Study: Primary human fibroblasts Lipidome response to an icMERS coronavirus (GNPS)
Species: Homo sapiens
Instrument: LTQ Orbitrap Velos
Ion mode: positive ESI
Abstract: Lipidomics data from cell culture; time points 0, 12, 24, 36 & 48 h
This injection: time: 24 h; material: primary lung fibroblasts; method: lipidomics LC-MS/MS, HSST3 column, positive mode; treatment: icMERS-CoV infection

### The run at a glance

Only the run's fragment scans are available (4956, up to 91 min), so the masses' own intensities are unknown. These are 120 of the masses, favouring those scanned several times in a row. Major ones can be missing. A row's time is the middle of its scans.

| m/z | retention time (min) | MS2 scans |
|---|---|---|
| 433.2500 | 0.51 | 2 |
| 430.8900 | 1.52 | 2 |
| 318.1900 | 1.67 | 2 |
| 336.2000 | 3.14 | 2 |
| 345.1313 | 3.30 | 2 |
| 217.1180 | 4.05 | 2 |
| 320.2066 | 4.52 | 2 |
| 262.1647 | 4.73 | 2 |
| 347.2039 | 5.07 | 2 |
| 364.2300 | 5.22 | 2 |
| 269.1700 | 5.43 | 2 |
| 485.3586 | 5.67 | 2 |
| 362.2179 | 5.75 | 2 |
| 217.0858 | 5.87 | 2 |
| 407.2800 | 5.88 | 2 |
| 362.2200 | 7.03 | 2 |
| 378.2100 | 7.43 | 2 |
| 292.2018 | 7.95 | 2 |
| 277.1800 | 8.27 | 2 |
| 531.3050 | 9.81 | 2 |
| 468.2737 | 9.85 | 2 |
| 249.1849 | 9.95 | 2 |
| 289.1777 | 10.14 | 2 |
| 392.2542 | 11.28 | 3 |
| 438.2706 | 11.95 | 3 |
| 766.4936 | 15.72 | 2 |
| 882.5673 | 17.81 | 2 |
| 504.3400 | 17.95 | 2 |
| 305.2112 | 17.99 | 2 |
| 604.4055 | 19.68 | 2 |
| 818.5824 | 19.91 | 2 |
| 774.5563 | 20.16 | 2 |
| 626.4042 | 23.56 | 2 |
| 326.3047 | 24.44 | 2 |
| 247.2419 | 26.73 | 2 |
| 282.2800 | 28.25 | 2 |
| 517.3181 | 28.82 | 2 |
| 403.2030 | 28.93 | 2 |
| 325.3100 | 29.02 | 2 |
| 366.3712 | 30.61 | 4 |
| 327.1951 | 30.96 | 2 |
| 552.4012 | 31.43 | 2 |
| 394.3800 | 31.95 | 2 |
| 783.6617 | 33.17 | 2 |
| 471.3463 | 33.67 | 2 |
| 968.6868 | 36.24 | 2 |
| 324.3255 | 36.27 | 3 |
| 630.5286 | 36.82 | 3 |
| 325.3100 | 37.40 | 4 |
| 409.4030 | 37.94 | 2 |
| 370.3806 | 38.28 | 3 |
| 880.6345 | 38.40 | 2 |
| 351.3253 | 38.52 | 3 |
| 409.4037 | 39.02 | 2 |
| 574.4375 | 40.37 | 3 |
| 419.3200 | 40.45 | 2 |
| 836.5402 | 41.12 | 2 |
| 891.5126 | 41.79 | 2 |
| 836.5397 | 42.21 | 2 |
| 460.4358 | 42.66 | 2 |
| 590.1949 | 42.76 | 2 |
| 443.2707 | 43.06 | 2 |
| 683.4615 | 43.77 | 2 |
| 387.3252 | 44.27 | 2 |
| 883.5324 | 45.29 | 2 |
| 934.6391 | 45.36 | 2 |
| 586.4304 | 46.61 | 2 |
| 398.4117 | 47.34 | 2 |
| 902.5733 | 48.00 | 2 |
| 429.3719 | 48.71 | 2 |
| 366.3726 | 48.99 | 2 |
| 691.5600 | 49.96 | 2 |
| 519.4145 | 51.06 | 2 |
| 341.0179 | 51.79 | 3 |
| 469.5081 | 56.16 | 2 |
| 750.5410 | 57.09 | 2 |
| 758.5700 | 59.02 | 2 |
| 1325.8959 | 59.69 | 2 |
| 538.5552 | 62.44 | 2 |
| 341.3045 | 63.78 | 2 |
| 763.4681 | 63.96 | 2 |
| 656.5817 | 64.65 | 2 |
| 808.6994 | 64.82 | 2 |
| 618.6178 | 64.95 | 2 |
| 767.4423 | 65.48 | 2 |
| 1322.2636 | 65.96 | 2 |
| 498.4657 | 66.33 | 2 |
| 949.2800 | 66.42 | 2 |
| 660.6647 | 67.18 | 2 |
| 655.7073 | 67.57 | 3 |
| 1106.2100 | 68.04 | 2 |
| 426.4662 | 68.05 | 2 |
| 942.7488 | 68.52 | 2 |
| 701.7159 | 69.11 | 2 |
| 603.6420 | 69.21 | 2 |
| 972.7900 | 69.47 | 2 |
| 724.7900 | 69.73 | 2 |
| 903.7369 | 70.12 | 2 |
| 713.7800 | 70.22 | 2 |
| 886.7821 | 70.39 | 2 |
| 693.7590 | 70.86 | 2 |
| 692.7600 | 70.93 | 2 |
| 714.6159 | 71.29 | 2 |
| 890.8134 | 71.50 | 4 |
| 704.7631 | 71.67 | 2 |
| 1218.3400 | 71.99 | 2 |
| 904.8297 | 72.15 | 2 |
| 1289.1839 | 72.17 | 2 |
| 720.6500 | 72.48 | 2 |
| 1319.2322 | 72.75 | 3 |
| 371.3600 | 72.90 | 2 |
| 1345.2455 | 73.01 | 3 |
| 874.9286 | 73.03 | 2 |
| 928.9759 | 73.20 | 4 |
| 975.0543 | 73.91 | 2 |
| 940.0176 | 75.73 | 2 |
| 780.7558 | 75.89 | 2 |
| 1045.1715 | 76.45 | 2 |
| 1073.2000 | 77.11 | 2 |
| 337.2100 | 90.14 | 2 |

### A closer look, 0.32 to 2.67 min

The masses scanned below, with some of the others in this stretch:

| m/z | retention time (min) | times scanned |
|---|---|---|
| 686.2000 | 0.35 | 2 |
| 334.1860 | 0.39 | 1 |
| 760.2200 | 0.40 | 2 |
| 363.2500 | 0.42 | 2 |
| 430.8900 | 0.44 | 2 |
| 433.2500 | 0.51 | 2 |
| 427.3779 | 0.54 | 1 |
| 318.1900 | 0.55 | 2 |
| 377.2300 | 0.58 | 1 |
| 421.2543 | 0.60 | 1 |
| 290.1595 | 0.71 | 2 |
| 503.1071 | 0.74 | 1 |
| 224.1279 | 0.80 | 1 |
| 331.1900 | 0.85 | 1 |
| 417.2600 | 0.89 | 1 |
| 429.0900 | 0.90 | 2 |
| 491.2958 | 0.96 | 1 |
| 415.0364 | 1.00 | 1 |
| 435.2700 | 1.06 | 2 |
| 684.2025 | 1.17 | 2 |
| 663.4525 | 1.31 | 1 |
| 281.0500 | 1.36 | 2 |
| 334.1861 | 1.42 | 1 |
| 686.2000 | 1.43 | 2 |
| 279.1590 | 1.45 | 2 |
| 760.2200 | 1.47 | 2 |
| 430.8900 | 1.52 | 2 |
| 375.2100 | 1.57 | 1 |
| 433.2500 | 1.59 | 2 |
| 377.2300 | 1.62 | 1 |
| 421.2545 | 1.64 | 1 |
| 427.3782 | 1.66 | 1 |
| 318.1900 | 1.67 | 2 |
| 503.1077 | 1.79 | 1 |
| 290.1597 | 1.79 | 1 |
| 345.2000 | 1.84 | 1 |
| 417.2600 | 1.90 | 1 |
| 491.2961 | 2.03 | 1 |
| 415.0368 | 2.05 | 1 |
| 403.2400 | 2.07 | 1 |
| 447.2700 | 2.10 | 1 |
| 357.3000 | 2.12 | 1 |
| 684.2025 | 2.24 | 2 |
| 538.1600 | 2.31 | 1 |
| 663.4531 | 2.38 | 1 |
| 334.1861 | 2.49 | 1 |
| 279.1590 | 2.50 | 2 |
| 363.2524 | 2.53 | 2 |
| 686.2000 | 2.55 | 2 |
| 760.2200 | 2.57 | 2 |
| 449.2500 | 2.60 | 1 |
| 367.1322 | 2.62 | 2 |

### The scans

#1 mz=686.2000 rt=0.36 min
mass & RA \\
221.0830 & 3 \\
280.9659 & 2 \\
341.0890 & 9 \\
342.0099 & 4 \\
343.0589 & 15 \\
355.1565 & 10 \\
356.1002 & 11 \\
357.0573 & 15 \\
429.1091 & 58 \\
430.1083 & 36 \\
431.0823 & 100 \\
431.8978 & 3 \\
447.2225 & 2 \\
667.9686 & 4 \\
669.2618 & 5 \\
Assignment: Likely siloxane background ion. A better scan would help confirm this. (p = 0.93)

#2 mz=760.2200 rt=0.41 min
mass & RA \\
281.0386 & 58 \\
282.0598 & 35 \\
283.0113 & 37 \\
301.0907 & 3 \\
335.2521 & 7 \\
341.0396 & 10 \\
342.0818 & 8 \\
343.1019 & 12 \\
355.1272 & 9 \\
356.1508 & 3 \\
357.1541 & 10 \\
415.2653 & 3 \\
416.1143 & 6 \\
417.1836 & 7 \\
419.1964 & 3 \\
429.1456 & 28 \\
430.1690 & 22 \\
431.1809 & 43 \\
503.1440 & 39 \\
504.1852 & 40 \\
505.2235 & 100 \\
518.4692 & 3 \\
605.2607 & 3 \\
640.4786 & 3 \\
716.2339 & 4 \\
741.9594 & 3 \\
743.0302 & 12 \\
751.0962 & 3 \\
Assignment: Likely siloxane background ion. A better scan would help confirm this. (p = 0.93)

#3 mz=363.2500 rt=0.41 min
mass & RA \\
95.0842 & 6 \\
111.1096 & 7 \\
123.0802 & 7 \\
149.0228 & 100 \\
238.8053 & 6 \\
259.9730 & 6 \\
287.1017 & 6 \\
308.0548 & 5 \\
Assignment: [M+H]+ of C22H34O4; a weak lead is Diheptyl phthalate, CCCCCCCOC(=O)c1ccccc1C(=O)OCCCCCCC or something close to it. (p = 0.57). Likely class: Benzene and substituted derivatives. A better scan would help confirm this.
Peaks:
- 123.0802 = C8H11O+
- 149.0228 = C8H5O3+
Possible structures for C22H34O4 [M+H]+ (probability):
- 0.24 Diheptyl phthalate, CCCCCCCOC(=O)c1ccccc1C(=O)OCCCCCCC
- 0.04 Diisoheptyl phthalate, CC(C)CCCCOC(=O)c1ccccc1C(=O)OCCCCC(C)C
- 0.72 none of these

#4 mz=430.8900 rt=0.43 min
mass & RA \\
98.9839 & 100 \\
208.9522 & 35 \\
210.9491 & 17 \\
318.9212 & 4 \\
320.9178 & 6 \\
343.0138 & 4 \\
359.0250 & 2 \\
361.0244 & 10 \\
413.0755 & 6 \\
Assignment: Likely inorganic or metal-containing ion. (p = 0.80)

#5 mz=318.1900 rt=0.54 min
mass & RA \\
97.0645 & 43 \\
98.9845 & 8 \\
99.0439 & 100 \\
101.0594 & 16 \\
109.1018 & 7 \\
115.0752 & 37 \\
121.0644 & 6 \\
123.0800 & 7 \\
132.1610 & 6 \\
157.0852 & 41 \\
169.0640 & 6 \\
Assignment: Likely formula C15H24O6 ([M+NH4]+, ion C15H28NO6+). (p = 0.91).
Peaks:
- 97.0645 = C6H9O+
- 99.0439 = C5H7O2+
- 101.0594 = C5H9O2+
- 109.1018 = C8H13+
- 115.0752 = C6H11O2+
- 121.0644 = C8H9O+
- 123.0800 = C8H11O+
- 157.0852 = C8H13O3+
- 169.0640 = C12H9O+

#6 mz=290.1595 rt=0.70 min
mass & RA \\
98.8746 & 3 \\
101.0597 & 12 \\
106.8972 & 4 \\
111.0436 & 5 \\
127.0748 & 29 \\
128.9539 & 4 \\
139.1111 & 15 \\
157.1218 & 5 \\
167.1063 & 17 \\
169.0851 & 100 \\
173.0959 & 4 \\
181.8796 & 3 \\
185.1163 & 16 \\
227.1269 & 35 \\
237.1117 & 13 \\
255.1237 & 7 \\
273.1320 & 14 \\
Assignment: Ion formula C13H24NO6+; adduct and structure open. (p = 0.99).
Peaks:
- 101.0597 = C5H9O2+
- 111.0436 = C6H7O2+
- 127.0748 = C7H11O2+
- 139.1111 = C9H15O+
- 157.1218 = C9H17O2+
- 167.1063 = C10H15O2+
- 169.0851 = C9H13O3+
- 185.1163 = C10H17O3+
- 227.1269 = C12H19O4+
- 237.1117 = C13H17O4+
- 255.1237 = C13H19O5+
- 273.1320 = C13H21O6+

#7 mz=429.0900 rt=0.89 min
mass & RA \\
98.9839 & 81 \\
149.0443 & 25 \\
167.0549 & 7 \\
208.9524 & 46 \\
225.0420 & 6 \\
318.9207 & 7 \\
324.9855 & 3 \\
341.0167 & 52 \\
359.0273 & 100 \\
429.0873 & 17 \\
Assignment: Likely siloxane background ion. (p = 0.95)

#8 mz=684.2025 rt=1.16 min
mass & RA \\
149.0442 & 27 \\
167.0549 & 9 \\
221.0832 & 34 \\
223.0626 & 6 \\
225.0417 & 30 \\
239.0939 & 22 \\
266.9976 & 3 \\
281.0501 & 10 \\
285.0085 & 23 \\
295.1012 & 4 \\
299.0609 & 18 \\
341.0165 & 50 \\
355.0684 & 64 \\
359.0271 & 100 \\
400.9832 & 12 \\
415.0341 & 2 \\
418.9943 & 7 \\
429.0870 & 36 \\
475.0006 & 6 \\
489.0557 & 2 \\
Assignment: Likely siloxane background ion. (p = 0.95)

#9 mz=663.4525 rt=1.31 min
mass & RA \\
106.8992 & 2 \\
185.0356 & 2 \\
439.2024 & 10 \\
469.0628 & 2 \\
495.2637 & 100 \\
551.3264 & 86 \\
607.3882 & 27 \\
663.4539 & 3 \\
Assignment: [M+H]+ of C42H63O4P; probably Tris(2,4-di-tert-butylphenyl)phosphate, CC(C)(C)c1ccc(OP(=O)(Oc2ccc(C(C)(C)C)cc2C(C)(C)C)Oc2ccc(C(C)(C)C)cc2C(C)(C)C)c(C(C)(C)C)c1 or a near isomer. (p = 0.75). Likely class: Organic phosphoric acids and derivatives.
Peaks:
- 439.2024 = C26H32O4P+
- 495.2637 = C30H40O4P+
- 551.3264 = C34H48O4P+
- 607.3882 = C38H56O4P+
- 663.4539 = C42H64O4P+ precursor
Possible structures for C42H63O4P [M+H]+ (probability):
- 0.40 Tris(2,4-di-tert-butylphenyl)phosphate, CC(C)(C)c1ccc(OP(=O)(Oc2ccc(C(C)(C)C)cc2C(C)(C)C)Oc2ccc(C(C)(C)C)cc2C(C)(C)C)c(C(C)(C)C)c1
- 0.04 tris(3,5-ditert-butylphenyl) phosphate, CC(C)(C)c1cc(OP(=O)(Oc2cc(C(C)(C)C)cc(C(C)(C)C)c2)Oc2cc(C(C)(C)C)cc(C(C)(C)C)c2)cc(C(C)(C)C)c1
- 0.56 none of these

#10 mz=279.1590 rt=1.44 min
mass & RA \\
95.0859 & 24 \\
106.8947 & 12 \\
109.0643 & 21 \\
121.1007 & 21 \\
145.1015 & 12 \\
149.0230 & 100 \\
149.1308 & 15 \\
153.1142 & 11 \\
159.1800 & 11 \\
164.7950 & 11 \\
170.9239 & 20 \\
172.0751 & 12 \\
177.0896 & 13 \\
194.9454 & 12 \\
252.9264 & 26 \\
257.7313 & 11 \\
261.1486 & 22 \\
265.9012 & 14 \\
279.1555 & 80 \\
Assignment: Likely formula C16H22O4 ([M+H]+, ion C16H23O4+). (p = 0.86). Likely class: Benzene and substituted derivatives.
Peaks:
- 95.0859 = C7H11+
- 109.0643 = C7H9O+
- 121.1007 = C9H13+
- 145.1015 = C11H13+
- 149.0230 = C8H5O3+
- 177.0896 = C11H13O2+
- 261.1486 = C16H21O3+
- 279.1555 = C16H23O4+ precursor

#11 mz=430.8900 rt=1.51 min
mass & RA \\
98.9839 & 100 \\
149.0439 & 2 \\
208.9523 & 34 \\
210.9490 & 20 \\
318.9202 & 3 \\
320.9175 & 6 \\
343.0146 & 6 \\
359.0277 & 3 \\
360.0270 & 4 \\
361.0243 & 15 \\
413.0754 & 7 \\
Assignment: Likely inorganic or metal-containing ion. (p = 0.80)

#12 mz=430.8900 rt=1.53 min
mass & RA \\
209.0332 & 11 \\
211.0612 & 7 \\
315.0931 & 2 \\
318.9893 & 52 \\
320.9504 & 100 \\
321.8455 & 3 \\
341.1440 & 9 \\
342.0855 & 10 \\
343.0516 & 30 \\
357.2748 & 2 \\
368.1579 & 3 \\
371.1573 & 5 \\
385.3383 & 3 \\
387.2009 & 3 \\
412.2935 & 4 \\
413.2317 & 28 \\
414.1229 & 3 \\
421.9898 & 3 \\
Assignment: Likely inorganic or metal-containing ion. A better scan would help confirm this. (p = 0.74)

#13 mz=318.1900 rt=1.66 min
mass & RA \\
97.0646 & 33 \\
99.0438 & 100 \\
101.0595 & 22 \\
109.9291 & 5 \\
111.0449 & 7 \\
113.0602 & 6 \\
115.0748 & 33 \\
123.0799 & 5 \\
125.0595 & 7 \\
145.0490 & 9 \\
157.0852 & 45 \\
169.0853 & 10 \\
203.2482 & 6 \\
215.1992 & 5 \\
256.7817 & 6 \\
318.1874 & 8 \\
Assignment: Likely formula C15H24O6 ([M+NH4]+, ion C15H28NO6+). (p = 0.92).
Peaks:
- 97.0646 = C6H9O+
- 99.0438 = C5H7O2+
- 101.0595 = C5H9O2+
- 113.0602 = C6H9O2+
- 115.0748 = C6H11O2+
- 123.0799 = C8H11O+
- 125.0595 = C7H9O2+
- 145.0490 = C6H9O4+
- 157.0852 = C8H13O3+
- 169.0853 = C9H13O3+
- 215.1992 = C13H27O2+
- 318.1874 = C15H28NO6+ precursor

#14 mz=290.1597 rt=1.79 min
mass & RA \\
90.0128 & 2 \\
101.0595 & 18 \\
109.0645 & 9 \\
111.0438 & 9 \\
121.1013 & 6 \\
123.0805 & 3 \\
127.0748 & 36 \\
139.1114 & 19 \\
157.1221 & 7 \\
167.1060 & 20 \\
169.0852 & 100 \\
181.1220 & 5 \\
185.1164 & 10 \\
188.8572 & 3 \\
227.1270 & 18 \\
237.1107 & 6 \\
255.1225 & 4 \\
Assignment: Likely formula C13H20O6 ([M+NH4]+, ion C13H24NO6+). (p = 0.92).
Peaks:
- 101.0595 = C5H9O2+
- 109.0645 = C7H9O+
- 111.0438 = C6H7O2+
- 121.1013 = C9H13+
- 127.0748 = C7H11O2+
- 139.1114 = C9H15O+
- 157.1221 = C9H17O2+
- 167.1060 = C10H15O2+
- 169.0852 = C9H13O3+
- 181.1220 = C11H17O2+
- 185.1164 = C10H17O3+
- 227.1270 = C12H19O4+
- 237.1107 = C13H17O4+
- 255.1225 = C13H19O5+
Possible structures for C13H20O6 [M+NH4]+ (probability):
- 0.05 6,8-dioxotridecanedioic acid, O=C(O)CCCCC(=O)CC(=O)CCCCC(=O)O
- 0.03 CCC1CC(=O)OC(C)CC(=O)OC(C)CC(=O)O1
- 0.03 CC(C)(CC(=O)CC(=O)CC(C)(C)C(=O)O)C(=O)O (in silico)
- 0.89 none of these

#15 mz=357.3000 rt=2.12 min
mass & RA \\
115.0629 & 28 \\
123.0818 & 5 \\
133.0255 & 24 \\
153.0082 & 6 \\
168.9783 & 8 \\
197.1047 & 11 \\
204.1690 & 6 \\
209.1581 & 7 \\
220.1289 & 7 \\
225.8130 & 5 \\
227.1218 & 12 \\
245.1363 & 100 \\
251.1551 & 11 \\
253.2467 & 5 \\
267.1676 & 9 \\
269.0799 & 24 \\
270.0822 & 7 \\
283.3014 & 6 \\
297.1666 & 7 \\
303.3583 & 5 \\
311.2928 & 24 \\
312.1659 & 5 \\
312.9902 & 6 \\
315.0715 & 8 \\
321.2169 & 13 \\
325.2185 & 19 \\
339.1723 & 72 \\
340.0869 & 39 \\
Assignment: Best ion formula, uncertain: C21H41O4+. Some main peaks are unassigned, so the spectrum may be mixed.

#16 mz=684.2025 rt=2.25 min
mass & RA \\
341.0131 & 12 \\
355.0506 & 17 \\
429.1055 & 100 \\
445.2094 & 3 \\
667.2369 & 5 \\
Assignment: Likely siloxane background ion. A better scan would help confirm this. (p = 0.93)

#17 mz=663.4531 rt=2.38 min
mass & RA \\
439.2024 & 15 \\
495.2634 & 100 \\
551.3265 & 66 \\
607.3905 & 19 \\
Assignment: [M+H]+ of C42H63O4P; probably Tris(2,4-di-tert-butylphenyl)phosphate, CC(C)(C)c1ccc(OP(=O)(Oc2ccc(C(C)(C)C)cc2C(C)(C)C)Oc2ccc(C(C)(C)C)cc2C(C)(C)C)c(C(C)(C)C)c1 or a near isomer. (p = 0.75). Likely class: Organic phosphoric acids and derivatives.
Peaks:
- 439.2024 = C26H32O4P+
- 495.2634 = C30H40O4P+
- 551.3265 = C34H48O4P+
- 607.3905 = C38H56O4P+
Possible structures for C42H63O4P [M+H]+ (probability):
- 0.40 Tris(2,4-di-tert-butylphenyl)phosphate, CC(C)(C)c1ccc(OP(=O)(Oc2ccc(C(C)(C)C)cc2C(C)(C)C)Oc2ccc(C(C)(C)C)cc2C(C)(C)C)c(C(C)(C)C)c1
- 0.04 tris(3,5-ditert-butylphenyl) phosphate, CC(C)(C)c1cc(OP(=O)(Oc2cc(C(C)(C)C)cc(C(C)(C)C)c2)Oc2cc(C(C)(C)C)cc(C(C)(C)C)c2)cc(C(C)(C)C)c1
- 0.56 none of these

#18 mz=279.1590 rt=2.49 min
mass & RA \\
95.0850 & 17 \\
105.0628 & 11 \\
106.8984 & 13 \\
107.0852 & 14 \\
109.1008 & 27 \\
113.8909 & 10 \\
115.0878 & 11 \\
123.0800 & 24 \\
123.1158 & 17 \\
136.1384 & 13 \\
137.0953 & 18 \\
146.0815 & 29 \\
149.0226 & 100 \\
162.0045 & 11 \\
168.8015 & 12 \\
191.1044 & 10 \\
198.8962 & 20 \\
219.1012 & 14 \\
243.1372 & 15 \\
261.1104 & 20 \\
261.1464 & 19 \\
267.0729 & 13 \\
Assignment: Likely formula C16H22O4 ([M+H]+, ion C16H23O4+). (p = 0.86). Likely class: Benzene and substituted derivatives.
Peaks:
- 95.0850 = C7H11+
- 107.0852 = C8H11+
- 109.1008 = C8H13+
- 123.0800 = C8H11O+
- 123.1158 = C9H15+
- 137.0953 = C9H13O+
- 149.0226 = C8H5O3+
- 219.1012 = C13H15O3+
- 243.1372 = C16H19O2+
- 261.1464 = C16H21O3+
Possible structures for C16H22O4 [M+H]+ (probability):
- 0.13 Dibutyl phthalate, CCCCOC(=O)c1ccccc1C(=O)OCCCC
- 0.04 Octyl hydrogen phthalate, CCCCCCCCOC(=O)c1ccccc1C(=O)O
- 0.83 none of these

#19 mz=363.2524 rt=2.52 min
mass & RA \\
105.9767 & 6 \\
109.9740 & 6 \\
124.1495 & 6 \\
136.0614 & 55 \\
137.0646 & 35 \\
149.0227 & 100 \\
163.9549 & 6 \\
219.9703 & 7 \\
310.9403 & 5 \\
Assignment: Likely formula C22H34O4 ([M+H]+, ion C22H35O4+). (p = 0.73).
Peaks:
- 149.0227 = C8H5O3+

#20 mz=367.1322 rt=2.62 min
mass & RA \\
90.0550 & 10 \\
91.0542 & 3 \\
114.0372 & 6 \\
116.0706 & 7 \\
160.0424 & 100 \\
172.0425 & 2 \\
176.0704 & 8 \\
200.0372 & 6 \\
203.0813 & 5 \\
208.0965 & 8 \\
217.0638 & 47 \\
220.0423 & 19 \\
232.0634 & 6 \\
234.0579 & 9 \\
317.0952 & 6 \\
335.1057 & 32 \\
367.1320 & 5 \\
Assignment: Likely formula C17H22N2O5S ([M+H]+, ion C17H23N2O5S+). (p = 0.98). Likely class: Carboxylic acids and derivatives.
Peaks:
- 90.0550 = C3H8NO2+
- 114.0372 = C5H8NS+
- 116.0706 = C5H10NO2+
- 160.0424 = C6H10NO2S+
- 176.0704 = C10H10NO2+
- 200.0372 = C8H10NO3S+
- 203.0813 = C11H11N2O2+
- 208.0965 = C11H14NO3+
- 220.0423 = C11H10NO2S+
- 232.0634 = C9H14NO4S+
- 234.0579 = C12H12NO2S+
- 317.0952 = C16H17N2O3S+
- 335.1057 = C16H19N2O4S+
- 367.1320 = C17H23N2O5S+ precursor
Possible structures for C17H22N2O5S [M+H]+ (probability):
- 0.62 COC(=O)C(NC(=O)Cc1ccccc1)C1NC(C(=O)O)C(C)(C)S1
- 0.38 none of these

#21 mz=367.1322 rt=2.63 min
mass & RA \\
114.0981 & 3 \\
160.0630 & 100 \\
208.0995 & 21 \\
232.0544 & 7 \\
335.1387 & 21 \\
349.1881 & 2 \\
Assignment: Tentatively COC(=O)C(NC(=O)Cc1ccccc1)C1NC(C(=O)O)C(C)(C)S1 (C17H22N2O5S, [M+H]+). A better scan would help confirm this. (p = 0.67).
Peaks:
- 160.0630 = C9H8N2O+•
- 208.0995 = C8H18NO3S+
Possible structures for C17H22N2O5S [M+H]+ (probability):
- 0.67 COC(=O)C(NC(=O)Cc1ccccc1)C1NC(C(=O)O)C(C)(C)S1
- 0.33 none of these

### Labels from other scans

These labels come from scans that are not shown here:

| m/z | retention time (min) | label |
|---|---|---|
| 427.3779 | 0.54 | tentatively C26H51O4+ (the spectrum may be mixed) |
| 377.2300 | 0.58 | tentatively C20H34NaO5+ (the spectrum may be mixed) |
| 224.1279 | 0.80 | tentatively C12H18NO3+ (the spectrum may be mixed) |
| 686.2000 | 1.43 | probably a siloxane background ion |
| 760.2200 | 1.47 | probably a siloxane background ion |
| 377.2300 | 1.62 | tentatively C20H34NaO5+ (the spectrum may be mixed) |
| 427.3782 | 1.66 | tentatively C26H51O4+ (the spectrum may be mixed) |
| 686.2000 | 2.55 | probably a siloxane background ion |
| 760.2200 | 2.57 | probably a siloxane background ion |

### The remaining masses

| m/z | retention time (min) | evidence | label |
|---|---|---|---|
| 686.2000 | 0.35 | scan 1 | probably a siloxane background ion |
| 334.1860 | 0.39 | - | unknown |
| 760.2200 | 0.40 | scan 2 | probably a siloxane background ion |
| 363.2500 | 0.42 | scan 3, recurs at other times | tentatively Diheptyl phthalate or an isomer, C22H34O4 [M+H]+, usually a lab contaminant (perhaps background, or a peak's tail) |
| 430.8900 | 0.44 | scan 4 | probably an inorganic or metal-containing ion |
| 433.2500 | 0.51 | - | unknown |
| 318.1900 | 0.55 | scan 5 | probably C15H24O6 [M+NH4]+ |
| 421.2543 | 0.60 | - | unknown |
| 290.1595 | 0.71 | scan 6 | C13H24NO6+ |
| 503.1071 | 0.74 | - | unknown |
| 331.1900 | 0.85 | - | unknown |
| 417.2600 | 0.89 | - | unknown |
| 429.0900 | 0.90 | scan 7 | probably a siloxane background ion |
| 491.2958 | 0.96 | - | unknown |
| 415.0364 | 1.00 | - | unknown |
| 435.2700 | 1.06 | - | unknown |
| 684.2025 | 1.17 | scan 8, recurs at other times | probably a siloxane background ion (perhaps background, or a peak's tail) |
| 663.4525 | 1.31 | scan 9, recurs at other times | likely Tris(2,4-di-tert-butylphenyl)phosphate or an isomer, C42H63O4P [M+H]+, usually a lab contaminant (perhaps background, or a peak's tail) |
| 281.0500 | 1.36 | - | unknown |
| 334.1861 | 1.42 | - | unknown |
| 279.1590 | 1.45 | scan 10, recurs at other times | probably C16H22O4 [M+H]+ (perhaps background, or a peak's tail) |
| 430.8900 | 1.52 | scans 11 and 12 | probably an inorganic or metal-containing ion |
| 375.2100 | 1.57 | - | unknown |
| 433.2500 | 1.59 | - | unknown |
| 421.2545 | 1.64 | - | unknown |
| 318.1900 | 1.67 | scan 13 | probably C15H24O6 [M+NH4]+ |
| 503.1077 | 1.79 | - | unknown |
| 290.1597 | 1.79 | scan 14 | probably C13H20O6 [M+NH4]+ |
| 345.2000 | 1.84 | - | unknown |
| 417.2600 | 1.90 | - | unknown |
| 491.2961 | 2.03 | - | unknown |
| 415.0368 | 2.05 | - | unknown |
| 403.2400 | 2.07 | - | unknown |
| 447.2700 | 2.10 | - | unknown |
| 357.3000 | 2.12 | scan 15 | tentatively C21H41O4+ (the spectrum may be mixed) |
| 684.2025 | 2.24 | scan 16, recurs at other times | probably a siloxane background ion (perhaps background, or a peak's tail) |
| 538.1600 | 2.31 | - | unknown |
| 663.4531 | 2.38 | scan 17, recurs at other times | likely Tris(2,4-di-tert-butylphenyl)phosphate or an isomer, C42H63O4P [M+H]+, usually a lab contaminant (perhaps background, or a peak's tail) |
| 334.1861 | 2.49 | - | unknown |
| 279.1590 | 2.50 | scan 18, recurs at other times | probably C16H22O4 [M+H]+ (perhaps background, or a peak's tail) |
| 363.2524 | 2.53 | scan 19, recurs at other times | probably C22H34O4 [M+H]+ (perhaps background, or a peak's tail) |
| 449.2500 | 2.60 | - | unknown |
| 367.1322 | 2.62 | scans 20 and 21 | tentatively COC(=O)C(NC(=O)Cc1ccccc1)C1NC(C(=O)O)C(C)(C)S1, C17H22N2O5S [M+H]+ |